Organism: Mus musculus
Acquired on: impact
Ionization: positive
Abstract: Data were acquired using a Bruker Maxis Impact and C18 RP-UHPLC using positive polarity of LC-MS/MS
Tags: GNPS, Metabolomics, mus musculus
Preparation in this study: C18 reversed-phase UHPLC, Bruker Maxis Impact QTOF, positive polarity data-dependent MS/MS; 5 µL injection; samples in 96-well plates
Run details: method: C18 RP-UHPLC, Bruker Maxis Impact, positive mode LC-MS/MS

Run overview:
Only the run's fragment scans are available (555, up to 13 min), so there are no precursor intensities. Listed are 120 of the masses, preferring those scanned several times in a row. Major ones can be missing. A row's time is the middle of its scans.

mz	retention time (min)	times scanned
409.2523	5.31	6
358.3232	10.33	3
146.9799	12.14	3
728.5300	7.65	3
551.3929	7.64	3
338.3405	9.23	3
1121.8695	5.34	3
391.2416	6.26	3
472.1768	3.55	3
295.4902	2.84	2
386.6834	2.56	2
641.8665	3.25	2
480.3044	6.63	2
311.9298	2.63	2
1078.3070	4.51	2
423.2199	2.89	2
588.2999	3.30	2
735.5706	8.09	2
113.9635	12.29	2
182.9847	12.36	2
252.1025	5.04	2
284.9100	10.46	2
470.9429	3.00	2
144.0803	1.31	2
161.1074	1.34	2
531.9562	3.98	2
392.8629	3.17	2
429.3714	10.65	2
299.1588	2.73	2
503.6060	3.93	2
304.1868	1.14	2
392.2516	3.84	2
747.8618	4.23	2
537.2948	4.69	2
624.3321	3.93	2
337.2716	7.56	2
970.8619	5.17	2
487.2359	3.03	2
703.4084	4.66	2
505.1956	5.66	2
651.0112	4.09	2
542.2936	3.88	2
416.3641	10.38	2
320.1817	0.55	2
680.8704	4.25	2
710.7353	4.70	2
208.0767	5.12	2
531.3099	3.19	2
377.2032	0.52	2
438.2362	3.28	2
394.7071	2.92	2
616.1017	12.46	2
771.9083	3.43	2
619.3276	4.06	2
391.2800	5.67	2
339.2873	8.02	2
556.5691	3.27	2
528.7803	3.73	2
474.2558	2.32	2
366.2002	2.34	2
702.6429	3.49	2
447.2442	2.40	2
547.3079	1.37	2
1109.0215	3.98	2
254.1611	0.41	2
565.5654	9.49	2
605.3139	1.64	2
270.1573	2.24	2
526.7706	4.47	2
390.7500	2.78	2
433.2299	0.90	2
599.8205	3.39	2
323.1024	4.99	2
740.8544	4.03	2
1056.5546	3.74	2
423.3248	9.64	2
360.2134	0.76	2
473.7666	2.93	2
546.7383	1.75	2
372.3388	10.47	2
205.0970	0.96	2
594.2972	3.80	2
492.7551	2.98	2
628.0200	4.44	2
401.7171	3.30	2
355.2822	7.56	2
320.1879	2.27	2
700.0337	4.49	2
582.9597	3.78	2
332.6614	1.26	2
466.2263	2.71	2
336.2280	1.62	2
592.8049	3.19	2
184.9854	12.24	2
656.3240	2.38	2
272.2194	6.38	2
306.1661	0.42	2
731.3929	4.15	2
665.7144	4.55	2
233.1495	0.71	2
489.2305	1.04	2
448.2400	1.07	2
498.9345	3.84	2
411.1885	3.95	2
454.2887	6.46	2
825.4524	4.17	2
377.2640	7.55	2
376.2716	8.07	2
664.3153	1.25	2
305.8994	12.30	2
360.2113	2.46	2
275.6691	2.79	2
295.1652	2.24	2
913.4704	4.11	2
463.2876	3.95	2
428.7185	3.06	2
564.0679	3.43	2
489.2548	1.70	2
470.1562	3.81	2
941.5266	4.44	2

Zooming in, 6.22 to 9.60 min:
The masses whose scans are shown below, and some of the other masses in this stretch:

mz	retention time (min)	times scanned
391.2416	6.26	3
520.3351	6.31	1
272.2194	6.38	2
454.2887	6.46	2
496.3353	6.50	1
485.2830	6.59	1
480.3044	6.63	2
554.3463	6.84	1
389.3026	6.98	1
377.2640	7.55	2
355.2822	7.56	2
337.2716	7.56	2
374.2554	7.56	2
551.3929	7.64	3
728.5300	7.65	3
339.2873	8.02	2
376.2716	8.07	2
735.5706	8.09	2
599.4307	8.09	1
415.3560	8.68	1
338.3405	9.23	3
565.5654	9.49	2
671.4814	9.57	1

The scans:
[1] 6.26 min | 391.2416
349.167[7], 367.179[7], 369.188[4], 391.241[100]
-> Ion formula probably C21H36NaO5+. This ion alone may not settle the call.

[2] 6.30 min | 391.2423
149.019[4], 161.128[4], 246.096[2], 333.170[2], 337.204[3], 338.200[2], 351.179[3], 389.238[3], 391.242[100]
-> Ion formula probably C21H36NaO5+. This ion alone may not settle the call.

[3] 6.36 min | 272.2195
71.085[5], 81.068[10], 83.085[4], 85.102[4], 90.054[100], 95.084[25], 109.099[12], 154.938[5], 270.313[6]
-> [M+H]+ of C15H29NO3; probably 2-(dodecanoylamino)propanoic acid, CCCCCCCCCCCC(=O)NC(C)C(=O)O or a near isomer. Class: Carboxylic acids and derivatives. This scan alone may not settle the call.
Ranked candidates for C15H29NO3 [M+H]+: 2-(dodecanoylamino)propanoic acid, CCCCCCCCCCCC(=O)NC(C)C(=O)O 33% | N-Dodecanoyl-N-methylglycine, CCCCCCCCCCCC(=O)N(C)CC(=O)O 14% | other 53%
Annotated peaks: 109.099 C8H13+ | 95.084 C7H11+ | 90.054 C3H8NO2+ | 85.102 C6H13+ | 81.068 C6H9+ | 71.085 C5H11+

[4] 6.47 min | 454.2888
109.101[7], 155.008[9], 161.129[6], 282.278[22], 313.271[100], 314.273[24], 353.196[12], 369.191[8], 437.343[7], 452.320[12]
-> Probably LPE 16:0, C21H44NO7P, as [M+H]+.
Annotated peaks: 313.271 C19H37O3+ | 282.278 C18H36NO+ | 109.101 C8H13+

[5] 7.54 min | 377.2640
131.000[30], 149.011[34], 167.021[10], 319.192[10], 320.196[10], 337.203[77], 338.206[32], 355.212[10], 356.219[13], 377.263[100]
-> Ion formula C21H38NaO4+; adduct and structure open. This ion alone may not settle the call. Much of the strong signal is not assigned to this ion.

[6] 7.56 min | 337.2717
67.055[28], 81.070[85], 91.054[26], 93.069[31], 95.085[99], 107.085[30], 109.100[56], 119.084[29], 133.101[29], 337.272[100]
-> A weak lead: MG 18:2, C21H38O4, [M+H-H2O]+.
Annotated peaks: 337.272 C21H37O3+ (precursor) | 133.101 C10H13+ | 119.084 C9H11+ | 109.100 C8H13+ | 107.085 C8H11+ | 95.085 C7H11+ | 93.069 C7H9+ | 91.054 C7H7+ | 81.070 C6H9+ | 67.055 C5H7+

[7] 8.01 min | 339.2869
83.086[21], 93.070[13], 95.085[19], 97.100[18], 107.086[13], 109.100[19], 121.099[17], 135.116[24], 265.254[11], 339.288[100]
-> C21H39O3+; most likely C21H40O4 as [M+H-H2O]+. No structure assigned. Class: Glycerolipids.
Annotated peaks: 339.288 C21H39O3+ (precursor) | 265.254 C18H33O+ | 135.116 C10H15+ | 121.099 C9H13+ | 109.100 C8H13+ | 107.086 C8H11+ | 97.100 C7H13+ | 95.085 C7H11+ | 93.070 C7H9+ | 83.086 C6H11+

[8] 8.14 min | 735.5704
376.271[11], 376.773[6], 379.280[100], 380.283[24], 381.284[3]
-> Appears at about the same time as scan 7, and the two masses fit one molecule, C21H40O4, as [M+H-H2O]+ there and [2M+Na]+ here. The ion is then C42H80NaO8+.

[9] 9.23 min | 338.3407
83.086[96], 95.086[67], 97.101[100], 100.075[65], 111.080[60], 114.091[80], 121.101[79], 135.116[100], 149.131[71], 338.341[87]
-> C22H44NO+; most likely C22H43NO as [M+H]+. No structure assigned.
Annotated peaks: 338.341 C22H44NO+ (precursor) | 149.131 C11H17+ | 135.116 C10H15+ | 121.101 C9H13+ | 114.091 C6H12NO+ | 111.080 C7H11O+ | 100.075 C5H10NO+ | 97.101 C7H13+ | 95.086 C7H11+ | 83.086 C6H11+

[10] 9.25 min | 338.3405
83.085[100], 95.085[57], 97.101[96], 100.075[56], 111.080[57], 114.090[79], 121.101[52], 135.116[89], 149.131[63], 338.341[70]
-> C22H44NO+; most likely C22H43NO as [M+H]+. No structure assigned. Class: Fatty Acyls.
Annotated peaks: 338.341 C22H44NO+ (precursor) | 149.131 C11H17+ | 135.116 C10H15+ | 121.101 C9H13+ | 114.090 C6H12NO+ | 111.080 C7H11O+ | 100.075 C5H10NO+ | 97.101 C7H13+ | 95.085 C7H11+ | 83.085 C6H11+

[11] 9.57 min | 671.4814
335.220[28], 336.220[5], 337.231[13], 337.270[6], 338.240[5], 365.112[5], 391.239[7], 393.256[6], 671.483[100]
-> Ion formula probably C39H68NaO7+.
Annotated peaks: 671.483 C39H68NaO7+ (precursor) | 393.256 C21H38NaO5+ | 337.231 C18H34NaO4+

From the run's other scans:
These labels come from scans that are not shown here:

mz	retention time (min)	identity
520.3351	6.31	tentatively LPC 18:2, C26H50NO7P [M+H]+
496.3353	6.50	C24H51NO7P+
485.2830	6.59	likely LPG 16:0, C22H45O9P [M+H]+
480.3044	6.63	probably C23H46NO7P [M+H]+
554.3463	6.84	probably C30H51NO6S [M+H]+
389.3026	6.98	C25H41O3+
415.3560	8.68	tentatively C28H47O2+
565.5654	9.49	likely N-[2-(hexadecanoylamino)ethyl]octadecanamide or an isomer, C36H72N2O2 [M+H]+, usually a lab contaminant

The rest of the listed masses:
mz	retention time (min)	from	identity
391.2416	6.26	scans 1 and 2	tentatively C21H36NaO5+
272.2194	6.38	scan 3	likely 2-(dodecanoylamino)propanoic acid or an isomer, C15H29NO3 [M+H]+
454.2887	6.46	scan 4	likely LPE 16:0, C21H44NO7P [M+H]+
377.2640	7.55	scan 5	probably C21H38NaO4+ (the spectrum may be mixed)
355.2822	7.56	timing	probably [M+H]+ of the molecule that gives 337.2716 (tentatively MG 18:2)
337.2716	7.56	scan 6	tentatively MG 18:2, C21H38O4 [M+H-H2O]+
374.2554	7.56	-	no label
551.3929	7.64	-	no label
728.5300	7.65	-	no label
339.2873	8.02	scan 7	probably C21H40O4 [M+H-H2O]+
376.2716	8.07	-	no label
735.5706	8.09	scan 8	tentatively C42H80NaO8+
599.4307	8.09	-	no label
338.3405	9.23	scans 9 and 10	probably C22H43NO [M+H]+
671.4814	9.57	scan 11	tentatively C39H68NaO7+

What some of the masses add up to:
- At 7.56 min, 2 masses probably come from one molecule, tentatively MG 18:2 (C21H38O4): 337.2716 [M+H-H2O]+ and 355.2822 [M+H]+.